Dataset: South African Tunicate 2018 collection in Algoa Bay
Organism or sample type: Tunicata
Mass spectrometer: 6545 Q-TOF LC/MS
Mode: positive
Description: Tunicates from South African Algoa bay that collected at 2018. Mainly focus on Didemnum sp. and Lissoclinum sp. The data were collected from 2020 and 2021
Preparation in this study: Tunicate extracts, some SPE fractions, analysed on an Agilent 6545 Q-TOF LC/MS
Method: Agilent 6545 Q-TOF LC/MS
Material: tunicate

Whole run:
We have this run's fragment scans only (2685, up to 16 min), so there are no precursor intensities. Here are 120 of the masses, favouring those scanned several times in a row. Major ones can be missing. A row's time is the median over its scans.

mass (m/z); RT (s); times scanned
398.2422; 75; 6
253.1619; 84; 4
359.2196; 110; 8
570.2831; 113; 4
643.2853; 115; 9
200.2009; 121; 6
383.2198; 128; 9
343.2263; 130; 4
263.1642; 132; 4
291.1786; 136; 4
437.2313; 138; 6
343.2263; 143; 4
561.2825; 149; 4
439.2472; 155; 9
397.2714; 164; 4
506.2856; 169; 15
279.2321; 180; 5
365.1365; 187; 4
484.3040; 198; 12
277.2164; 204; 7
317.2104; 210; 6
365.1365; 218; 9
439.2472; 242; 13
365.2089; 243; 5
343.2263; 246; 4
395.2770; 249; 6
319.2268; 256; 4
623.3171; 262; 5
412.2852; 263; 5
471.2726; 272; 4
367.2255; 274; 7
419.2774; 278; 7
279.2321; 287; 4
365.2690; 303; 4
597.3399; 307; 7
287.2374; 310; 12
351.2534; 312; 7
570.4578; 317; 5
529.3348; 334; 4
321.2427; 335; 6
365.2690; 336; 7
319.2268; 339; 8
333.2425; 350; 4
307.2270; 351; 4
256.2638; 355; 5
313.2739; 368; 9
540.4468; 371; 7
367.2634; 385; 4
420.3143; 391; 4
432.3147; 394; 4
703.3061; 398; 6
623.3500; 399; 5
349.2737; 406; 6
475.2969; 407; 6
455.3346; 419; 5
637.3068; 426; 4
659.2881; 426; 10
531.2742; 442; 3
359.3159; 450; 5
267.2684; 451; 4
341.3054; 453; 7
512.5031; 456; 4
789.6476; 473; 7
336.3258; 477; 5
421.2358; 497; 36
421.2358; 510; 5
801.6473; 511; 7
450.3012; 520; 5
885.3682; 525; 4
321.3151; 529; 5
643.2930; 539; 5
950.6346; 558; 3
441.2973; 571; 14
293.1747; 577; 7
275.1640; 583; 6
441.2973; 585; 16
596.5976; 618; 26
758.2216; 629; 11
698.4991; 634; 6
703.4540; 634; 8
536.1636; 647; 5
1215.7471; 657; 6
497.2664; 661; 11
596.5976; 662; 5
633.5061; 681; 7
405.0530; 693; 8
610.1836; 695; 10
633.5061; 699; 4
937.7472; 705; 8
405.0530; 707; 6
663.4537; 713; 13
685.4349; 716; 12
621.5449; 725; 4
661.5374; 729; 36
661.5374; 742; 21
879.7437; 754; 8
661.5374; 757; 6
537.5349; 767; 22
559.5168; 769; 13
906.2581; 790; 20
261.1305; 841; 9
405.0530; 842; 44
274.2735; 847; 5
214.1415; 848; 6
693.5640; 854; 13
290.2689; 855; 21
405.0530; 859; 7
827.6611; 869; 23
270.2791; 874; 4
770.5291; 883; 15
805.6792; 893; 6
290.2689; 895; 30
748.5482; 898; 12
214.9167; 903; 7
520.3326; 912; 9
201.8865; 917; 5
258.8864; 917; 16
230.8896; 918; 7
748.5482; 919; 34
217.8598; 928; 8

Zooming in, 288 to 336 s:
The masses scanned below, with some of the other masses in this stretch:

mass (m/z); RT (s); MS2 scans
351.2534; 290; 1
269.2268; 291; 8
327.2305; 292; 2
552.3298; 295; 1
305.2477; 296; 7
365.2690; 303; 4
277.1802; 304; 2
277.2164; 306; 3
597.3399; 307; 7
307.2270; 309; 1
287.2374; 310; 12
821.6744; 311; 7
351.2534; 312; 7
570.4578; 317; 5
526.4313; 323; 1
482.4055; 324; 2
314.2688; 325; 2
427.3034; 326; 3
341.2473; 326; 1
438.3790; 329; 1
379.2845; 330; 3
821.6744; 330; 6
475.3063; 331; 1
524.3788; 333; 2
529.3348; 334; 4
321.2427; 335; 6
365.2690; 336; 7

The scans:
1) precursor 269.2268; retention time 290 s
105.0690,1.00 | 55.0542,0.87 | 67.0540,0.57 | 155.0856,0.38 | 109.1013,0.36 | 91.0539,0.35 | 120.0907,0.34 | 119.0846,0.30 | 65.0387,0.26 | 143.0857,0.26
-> Best ion formula, uncertain: C20H29+. (p = 0.81).
Assigned peaks: 155.0856 C12H11+ | 143.0857 C11H11+ | 119.0846 C9H11+ | 109.1013 C8H13+ | 105.0690 C8H9+ | 91.0539 C7H7+ | 67.0540 C5H7+ | 65.0387 C5H5+ | 55.0542 C4H7+

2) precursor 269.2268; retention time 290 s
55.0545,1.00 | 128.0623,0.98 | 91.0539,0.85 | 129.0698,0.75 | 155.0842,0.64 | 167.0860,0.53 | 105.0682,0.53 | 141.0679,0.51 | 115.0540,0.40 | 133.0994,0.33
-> Composition C20H29+; not identified further.

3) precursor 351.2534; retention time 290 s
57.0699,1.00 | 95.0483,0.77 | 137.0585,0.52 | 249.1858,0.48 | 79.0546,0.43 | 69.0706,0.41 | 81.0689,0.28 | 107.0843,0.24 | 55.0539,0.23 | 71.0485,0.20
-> Low-mass fragments fit 81.0689 C6H9+, 79.0546 C6H7+, 69.0706 C5H9+, 57.0699 C4H9+, 55.0539 C4H7+. Formula: undetermined. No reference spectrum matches.

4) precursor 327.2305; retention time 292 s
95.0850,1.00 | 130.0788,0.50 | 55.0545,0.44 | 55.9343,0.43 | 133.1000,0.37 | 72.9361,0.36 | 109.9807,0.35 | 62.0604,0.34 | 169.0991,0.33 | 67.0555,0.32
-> Composition C20H32NaO2+; not identified further. Another ion of the same compound would help confirm this.

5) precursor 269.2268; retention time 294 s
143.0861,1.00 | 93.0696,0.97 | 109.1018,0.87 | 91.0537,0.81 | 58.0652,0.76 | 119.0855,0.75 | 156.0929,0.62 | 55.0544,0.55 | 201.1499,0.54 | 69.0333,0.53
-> Best ion formula, uncertain: C20H29+. (p = 0.57).
Assigned peaks: 156.0929 C12H12+• | 143.0861 C11H11+ | 119.0855 C9H11+ | 109.1018 C8H13+ | 93.0696 C7H9+ | 91.0537 C7H7+ | 55.0544 C4H7+

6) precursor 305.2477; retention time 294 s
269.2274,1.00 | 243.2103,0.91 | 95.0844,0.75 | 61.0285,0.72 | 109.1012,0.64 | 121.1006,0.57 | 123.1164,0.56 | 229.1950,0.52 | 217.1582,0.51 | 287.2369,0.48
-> Composition C20H33O2+; not identified further. (p = 1.00).
Assigned peaks: 287.2369 C20H31O+ (loss of H2O) | 269.2274 C20H29+ (loss of 2 H2O) | 243.2103 C18H27+ (loss of C2H6O2) | 229.1950 C17H25+ (loss of C3H8O2) | 217.1582 C15H21O+ (loss of C5H12O) | 123.1164 C9H15+ | 121.1006 C9H13+ | 109.1012 C8H13+ | 61.0285 C2H5O2+

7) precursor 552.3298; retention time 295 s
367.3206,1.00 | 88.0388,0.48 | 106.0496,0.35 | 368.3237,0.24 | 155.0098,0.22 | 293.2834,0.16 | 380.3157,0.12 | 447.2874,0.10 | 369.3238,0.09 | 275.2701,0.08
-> Tentatively the lipid LPS 20:1 (C26H50NO9P, [M+H]+). (p = 0.68).
Assigned peaks: 447.2874 C23H44O6P+ | 380.3157 C23H42NO3+ | 367.3206 C23H43O3+ | 293.2834 C20H37O+ | 155.0098 C3H8O5P+ | 106.0496 C3H8NO3+ | 88.0388 C3H6NO2+

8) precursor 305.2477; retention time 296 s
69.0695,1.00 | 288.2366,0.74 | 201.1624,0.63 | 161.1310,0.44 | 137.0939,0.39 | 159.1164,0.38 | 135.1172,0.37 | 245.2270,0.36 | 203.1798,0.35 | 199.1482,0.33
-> Composition C20H33O2+; not identified further.

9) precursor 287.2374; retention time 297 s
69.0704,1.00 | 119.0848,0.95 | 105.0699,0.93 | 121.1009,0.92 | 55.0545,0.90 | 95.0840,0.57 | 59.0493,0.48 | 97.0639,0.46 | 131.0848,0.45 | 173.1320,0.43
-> Likely formula C20H30O ([M+H]+, ion C20H31O+). (p = 0.83).
Assigned peaks: 173.1320 C13H17+ | 131.0848 C10H11+ | 121.1009 C9H13+ | 119.0848 C9H11+ | 105.0699 C8H9+ | 97.0639 C6H9O+ | 69.0704 C5H9+ | 59.0493 C3H7O+ | 55.0545 C4H7+

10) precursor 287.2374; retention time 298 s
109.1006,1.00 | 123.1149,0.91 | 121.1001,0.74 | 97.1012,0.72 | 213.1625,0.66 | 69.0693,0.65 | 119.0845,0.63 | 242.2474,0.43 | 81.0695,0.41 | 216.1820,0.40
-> Composition C20H31O+; not identified further.

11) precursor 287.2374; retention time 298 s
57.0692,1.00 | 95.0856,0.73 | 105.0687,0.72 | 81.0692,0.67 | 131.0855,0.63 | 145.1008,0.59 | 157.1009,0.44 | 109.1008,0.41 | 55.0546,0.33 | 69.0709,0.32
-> Composition C20H31O+; not identified further. (p = 1.00).
Assigned peaks: 157.1009 C12H13+ | 145.1008 C11H13+ | 131.0855 C10H11+ | 109.1008 C8H13+ | 95.0856 C7H11+ | 81.0692 C6H9+ | 57.0692 C4H9+ | 55.0546 C4H7+

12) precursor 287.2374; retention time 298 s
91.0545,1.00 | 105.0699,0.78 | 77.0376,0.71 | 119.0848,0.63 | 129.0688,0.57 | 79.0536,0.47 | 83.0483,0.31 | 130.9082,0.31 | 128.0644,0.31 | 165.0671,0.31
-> Composition C20H31O+; not identified further. (p = 1.00).
Assigned peaks: 119.0848 C9H11+ | 105.0699 C8H9+ | 91.0545 C7H7+ | 83.0483 C5H7O+ | 79.0536 C6H7+ | 77.0376 C6H5+

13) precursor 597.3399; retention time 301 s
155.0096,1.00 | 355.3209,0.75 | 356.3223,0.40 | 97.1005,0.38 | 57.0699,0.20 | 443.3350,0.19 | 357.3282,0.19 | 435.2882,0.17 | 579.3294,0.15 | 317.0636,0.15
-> Tentatively the lipid LPI 19:0 (C28H55O12P, [M+H-H2O]+). A better scan would help confirm this. (p = 0.64).
Assigned peaks: 579.3294 C28H52O10P+ (loss of H2O) | 443.3350 C25H47O6+ | 435.2882 C22H44O6P+ | 355.3209 C22H43O3+ | 155.0096 C3H8O5P+ | 97.1005 C7H13+ | 57.0699 C4H9+

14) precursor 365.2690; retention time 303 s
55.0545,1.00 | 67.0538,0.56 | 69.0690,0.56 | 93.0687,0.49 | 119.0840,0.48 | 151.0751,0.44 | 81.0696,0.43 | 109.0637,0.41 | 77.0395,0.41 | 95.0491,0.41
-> Composition C22H37O4+; not identified further. (p = 1.00).
Assigned peaks: 151.0751 C9H11O2+ | 109.0637 C7H9O+ | 95.0491 C6H7O+ | 81.0696 C6H9+ | 77.0395 C6H5+ | 69.0690 C5H9+ | 67.0538 C5H7+ | 55.0545 C4H7+

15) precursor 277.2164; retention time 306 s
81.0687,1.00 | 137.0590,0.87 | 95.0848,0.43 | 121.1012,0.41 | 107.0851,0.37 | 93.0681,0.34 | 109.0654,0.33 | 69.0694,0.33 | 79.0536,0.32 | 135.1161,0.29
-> Composition C18H29O2+; not identified further. (p = 0.99).
Assigned peaks: 137.0590 C8H9O2+ | 135.1161 C10H15+ | 121.1012 C9H13+ | 109.0654 C7H9O+ | 107.0851 C8H11+ | 95.0848 C7H11+ | 79.0536 C6H7+ | 69.0694 C5H9+

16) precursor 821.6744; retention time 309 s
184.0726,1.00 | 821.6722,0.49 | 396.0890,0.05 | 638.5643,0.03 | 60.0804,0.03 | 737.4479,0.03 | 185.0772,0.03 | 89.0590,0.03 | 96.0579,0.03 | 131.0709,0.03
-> Likely formula C45H93N2O8P ([M+H]+, ion C45H94N2O8P+). (p = 0.79).
Assigned peaks: 821.6722 C45H94N2O8P+ (precursor) | 184.0726 C5H15NO4P+

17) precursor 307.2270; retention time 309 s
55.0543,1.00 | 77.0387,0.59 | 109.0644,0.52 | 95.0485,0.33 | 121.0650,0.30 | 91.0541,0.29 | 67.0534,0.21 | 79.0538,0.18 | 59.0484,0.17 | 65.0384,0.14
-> Level 3: related to the [M+H]+ ion of Dihydrotestosterone, CC12CCC3C(CCC4CC(=O)CCC43C)C1CCC2O, with +O (+15.9949 Da). So [M+H]+ of C19H30O3. Treat the relationship as a lead only.
Assigned peaks: 121.0650 C8H9O+ | 109.0644 C7H9O+ | 95.0485 C6H7O+ | 91.0541 C7H7+ | 79.0538 C6H7+ | 77.0387 C6H5+ | 67.0534 C5H7+ | 65.0384 C5H5+ | 55.0543 C4H7+

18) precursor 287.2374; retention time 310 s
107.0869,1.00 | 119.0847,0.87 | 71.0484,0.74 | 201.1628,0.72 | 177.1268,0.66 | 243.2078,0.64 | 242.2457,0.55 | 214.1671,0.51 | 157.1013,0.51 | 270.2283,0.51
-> Best ion formula, uncertain: C20H31O+.

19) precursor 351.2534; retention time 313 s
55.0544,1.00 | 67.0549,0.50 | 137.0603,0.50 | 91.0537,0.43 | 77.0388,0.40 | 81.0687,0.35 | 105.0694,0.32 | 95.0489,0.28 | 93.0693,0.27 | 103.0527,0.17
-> Composition C21H35O4+; not identified further. (p = 0.99).
Assigned peaks: 137.0603 C8H9O2+ | 105.0694 C8H9+ | 95.0489 C6H7O+ | 93.0693 C7H9+ | 91.0537 C7H7+ | 77.0388 C6H5+ | 67.0549 C5H7+ | 55.0544 C4H7+

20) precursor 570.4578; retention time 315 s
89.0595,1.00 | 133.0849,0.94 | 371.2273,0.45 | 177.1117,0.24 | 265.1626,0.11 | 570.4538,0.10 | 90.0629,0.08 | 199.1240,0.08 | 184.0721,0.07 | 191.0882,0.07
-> Likely formula C29H60O9 ([M+NH4]+, ion C29H64NO9+). (p = 0.91). Likely class: Organooxygen compounds.
Candidates for C29H60O9 [M+NH4]+, with the chance of each: CCCCCCCCCCCC(C)OCCOCCOCCOCCOCCOCCOCCOCCO 0.26 | CCCCCCCCCCCCCOCCOCCOCCOCCOCCOCCOCCOCCO 0.14 | CCCCCCCCCCC(CC)OCCOCCOCCOCCOCCOCCOCCOCCO (in silico) 0.04 | CCCCCCC(CCCCCC)OCCOCCOCCOCCOCCOCCOCCOCCO (in silico) 0.03 | not listed 0.53
Assigned peaks: 570.4538 C29H64NO9+ (precursor) | 371.2273 C16H35O9+ | 177.1117 C8H17O4+ | 133.0849 C6H13O3+ | 89.0595 C4H9O2+

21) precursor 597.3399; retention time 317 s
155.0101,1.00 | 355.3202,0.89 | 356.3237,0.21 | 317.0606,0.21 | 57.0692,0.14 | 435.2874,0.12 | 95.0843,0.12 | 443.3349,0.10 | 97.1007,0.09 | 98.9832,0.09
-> Tentatively the lipid LPI 19:0 (C28H55O12P, [M+H-H2O]+). (p = 0.67).
Assigned peaks: 443.3349 C25H47O6+ | 435.2874 C22H44O6P+ | 355.3202 C22H43O3+ | 155.0101 C3H8O5P+ | 98.9832 H4O4P+ | 97.1007 C7H13+ | 57.0692 C4H9+

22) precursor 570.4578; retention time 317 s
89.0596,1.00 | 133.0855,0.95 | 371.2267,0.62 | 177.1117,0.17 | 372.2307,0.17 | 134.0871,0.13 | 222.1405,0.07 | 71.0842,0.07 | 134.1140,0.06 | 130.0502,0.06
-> Likely formula C29H60O9 ([M+NH4]+, ion C29H64NO9+). (p = 0.92).
Candidates for C29H60O9 [M+NH4]+, with the chance of each: CCCCCCCCCCCC(C)OCCOCCOCCOCCOCCOCCOCCOCCO 0.26 | CCCCCCCCCCCCCOCCOCCOCCOCCOCCOCCOCCOCCO 0.14 | CCCCCCCCCCC(CC)OCCOCCOCCOCCOCCOCCOCCOCCO (in silico) 0.04 | CCCCCCC(CCCCCC)OCCOCCOCCOCCOCCOCCOCCOCCO (in silico) 0.03 | not listed 0.53
Assigned peaks: 371.2267 C16H35O9+ | 177.1117 C8H17O4+ | 133.0855 C6H13O3+ | 89.0596 C4H9O2+

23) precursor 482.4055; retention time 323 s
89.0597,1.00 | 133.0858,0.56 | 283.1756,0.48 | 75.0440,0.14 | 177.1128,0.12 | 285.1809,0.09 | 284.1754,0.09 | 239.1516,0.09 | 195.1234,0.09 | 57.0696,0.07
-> Likely formula C25H52O7 ([M+NH4]+, ion C25H56NO7+). (p = 0.91).
Candidates for C25H52O7 [M+NH4]+, with the chance of each: CCCCCCCCCCCCCOCCOCCOCCOCCOCCOCCO 0.50 | not listed 0.50
Assigned peaks: 283.1756 C12H27O7+ | 195.1234 C8H19O5+ | 75.0440 C3H7O2+ | 57.0696 C4H9+

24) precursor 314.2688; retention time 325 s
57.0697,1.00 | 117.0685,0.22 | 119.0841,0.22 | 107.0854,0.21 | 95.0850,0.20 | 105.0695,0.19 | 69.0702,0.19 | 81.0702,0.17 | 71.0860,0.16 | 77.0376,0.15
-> [M+H]+ of C18H35NO3; a weak lead is N-palmitoylglycine, CCCCCCCCCCCCCCCC(=O)NCC(=O)O or something close to it. (p = 0.56).
Assigned peaks: 107.0854 C8H11+ | 105.0695 C8H9+ | 95.0850 C7H11+ | 81.0702 C6H9+ | 77.0376 C6H5+ | 71.0860 C5H11+ | 69.0702 C5H9+ | 57.0697 C4H9+

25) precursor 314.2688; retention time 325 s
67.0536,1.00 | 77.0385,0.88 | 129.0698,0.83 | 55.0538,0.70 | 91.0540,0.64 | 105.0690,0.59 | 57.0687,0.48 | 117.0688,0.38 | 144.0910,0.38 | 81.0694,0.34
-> Composition C18H36NO3+; not identified further. (p = 0.98).
Assigned peaks: 129.0698 C10H9+ | 105.0690 C8H9+ | 91.0540 C7H7+ | 81.0694 C6H9+ | 77.0385 C6H5+ | 67.0536 C5H7+ | 55.0538 C4H7+

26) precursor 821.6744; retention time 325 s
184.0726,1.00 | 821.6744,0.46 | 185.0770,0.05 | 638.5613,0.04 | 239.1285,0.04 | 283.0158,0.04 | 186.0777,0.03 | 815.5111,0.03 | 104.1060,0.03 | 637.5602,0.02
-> Composition C45H94N2O8P+; not identified further. (p = 0.99).
Assigned peaks: 821.6744 C45H94N2O8P+ (precursor) | 184.0726 C5H15NO4P+

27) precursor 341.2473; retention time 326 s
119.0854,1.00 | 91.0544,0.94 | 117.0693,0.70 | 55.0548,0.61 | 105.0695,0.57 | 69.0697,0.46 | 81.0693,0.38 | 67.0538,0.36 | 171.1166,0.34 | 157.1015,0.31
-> Composition C23H33O2+; not identified further. (p = 1.00).
Assigned peaks: 171.1166 C13H15+ | 157.1015 C12H13+ | 119.0854 C9H11+ | 117.0693 C9H9+ | 105.0695 C8H9+ | 91.0544 C7H7+ | 81.0693 C6H9+ | 69.0697 C5H9+ | 67.0538 C5H7+ | 55.0548 C4H7+

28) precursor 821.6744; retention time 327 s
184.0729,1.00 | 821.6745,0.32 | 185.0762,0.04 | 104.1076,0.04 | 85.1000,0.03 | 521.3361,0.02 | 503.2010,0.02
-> Composition C45H94N2O8P+; not identified further. (p = 0.98).
Assigned peaks: 821.6745 C45H94N2O8P+ (precursor) | 184.0729 C5H15NO4P+ | 104.1076 C5H14NO+

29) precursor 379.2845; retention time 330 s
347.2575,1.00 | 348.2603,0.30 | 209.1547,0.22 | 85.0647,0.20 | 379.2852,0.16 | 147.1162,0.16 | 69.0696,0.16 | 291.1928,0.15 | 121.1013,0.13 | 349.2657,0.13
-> Composition C23H39O4+; not identified further. (p = 0.91).
Assigned peaks: 379.2852 C23H39O4+ (precursor) | 347.2575 C22H35O3+ (loss of CH4O) | 147.1162 C11H15+ | 121.1013 C9H13+ | 85.0647 C5H9O+ | 69.0696 C5H9+

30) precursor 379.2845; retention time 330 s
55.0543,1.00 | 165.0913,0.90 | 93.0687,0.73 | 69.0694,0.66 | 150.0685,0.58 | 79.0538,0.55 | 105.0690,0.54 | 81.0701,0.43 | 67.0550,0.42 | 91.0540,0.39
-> Likely formula C23H38O4 ([M+H]+, ion C23H39O4+). (p = 0.95).
Assigned peaks: 165.0913 C10H13O2+ | 105.0690 C8H9+ | 91.0540 C7H7+ | 81.0701 C6H9+ | 79.0538 C6H7+ | 69.0694 C5H9+ | 67.0550 C5H7+ | 55.0543 C4H7+

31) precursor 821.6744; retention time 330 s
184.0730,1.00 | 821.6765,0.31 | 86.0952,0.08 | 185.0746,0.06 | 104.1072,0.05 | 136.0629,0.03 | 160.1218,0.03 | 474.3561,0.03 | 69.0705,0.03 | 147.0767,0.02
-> Composition C45H94N2O8P+; not identified further. (p = 0.98).
Assigned peaks: 821.6765 C45H94N2O8P+ (precursor) | 184.0730 C5H15NO4P+ | 104.1072 C5H14NO+

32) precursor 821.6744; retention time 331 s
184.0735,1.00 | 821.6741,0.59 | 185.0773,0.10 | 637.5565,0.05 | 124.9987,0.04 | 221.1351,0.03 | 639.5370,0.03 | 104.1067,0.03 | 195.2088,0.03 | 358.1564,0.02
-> Composition C45H94N2O8P+; not identified further. (p = 0.99).
Assigned peaks: 821.6741 C45H94N2O8P+ (precursor) | 184.0735 C5H15NO4P+

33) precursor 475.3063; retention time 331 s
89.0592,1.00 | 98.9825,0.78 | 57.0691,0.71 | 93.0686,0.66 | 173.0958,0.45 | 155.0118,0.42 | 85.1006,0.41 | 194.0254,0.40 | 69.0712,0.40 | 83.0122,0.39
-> Low-mass fragments fit 89.0592 C4H9O2+, 85.1006 C6H13+, 83.0122 C4H3O2+, 57.0691 C4H9+. Formula: undetermined. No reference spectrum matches.

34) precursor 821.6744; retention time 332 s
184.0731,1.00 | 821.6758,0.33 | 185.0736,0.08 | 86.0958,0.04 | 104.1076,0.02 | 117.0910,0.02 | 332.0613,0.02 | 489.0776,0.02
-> Composition C45H94N2O8P+; not identified further. (p = 0.98).
Assigned peaks: 821.6758 C45H94N2O8P+ (precursor) | 184.0731 C5H15NO4P+ | 86.0958 C5H12N+

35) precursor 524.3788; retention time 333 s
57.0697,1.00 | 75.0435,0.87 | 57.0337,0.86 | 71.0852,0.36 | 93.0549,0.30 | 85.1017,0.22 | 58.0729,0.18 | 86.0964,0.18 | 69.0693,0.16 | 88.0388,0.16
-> Ranked ion formulas (unconfirmed): C26H54NO9+ 0.58. Under C26H54NO9+: fragment formulas: 93.0549 C3H9O3+, 85.1017 C6H13+, 75.0435 C3H7O2+, 71.0852 C5H11+, 69.0693 C5H9+, 57.0697 C4H9+, 57.0337 C3H5O+. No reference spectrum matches.

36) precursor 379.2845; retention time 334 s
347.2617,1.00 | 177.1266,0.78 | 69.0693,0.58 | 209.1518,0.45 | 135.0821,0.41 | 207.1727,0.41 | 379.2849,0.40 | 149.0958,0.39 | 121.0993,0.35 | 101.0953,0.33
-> Composition C23H39O4+; not identified further.

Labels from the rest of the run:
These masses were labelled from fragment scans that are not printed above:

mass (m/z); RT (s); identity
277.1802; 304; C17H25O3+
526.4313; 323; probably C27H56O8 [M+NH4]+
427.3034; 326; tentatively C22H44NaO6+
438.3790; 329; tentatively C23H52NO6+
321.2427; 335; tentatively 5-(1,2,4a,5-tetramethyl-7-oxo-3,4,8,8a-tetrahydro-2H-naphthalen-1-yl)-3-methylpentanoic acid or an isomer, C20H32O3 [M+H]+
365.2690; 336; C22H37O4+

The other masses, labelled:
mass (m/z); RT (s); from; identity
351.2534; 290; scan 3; unassigned
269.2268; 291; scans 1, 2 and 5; tentatively C20H29+
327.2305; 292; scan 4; probably C20H32NaO2+
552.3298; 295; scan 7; tentatively LPS 20:1, C26H50NO9P [M+H]+
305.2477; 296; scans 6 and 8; C20H33O2+
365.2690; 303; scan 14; C22H37O4+
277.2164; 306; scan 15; C18H29O2+
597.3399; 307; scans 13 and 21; tentatively LPI 19:0, C28H55O12P [M+H-H2O]+
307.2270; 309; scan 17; probably C19H30O3 [M+H]+
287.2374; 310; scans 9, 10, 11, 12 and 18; probably C20H30O [M+H]+
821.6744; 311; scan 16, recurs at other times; probably C45H93N2O8P [M+H]+ (perhaps background, or a peak's tail)
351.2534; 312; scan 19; C21H35O4+
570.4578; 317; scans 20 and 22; probably C29H60O9 [M+NH4]+
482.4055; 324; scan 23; probably C25H52O7 [M+NH4]+
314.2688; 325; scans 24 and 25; tentatively N-palmitoylglycine or an isomer, C18H35NO3 [M+H]+
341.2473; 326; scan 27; C23H33O2+
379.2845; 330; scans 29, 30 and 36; probably C23H38O4 [M+H]+
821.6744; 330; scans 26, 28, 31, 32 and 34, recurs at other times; C45H94N2O8P+ (perhaps background, or a peak's tail)
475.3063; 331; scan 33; unassigned
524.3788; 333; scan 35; unassigned
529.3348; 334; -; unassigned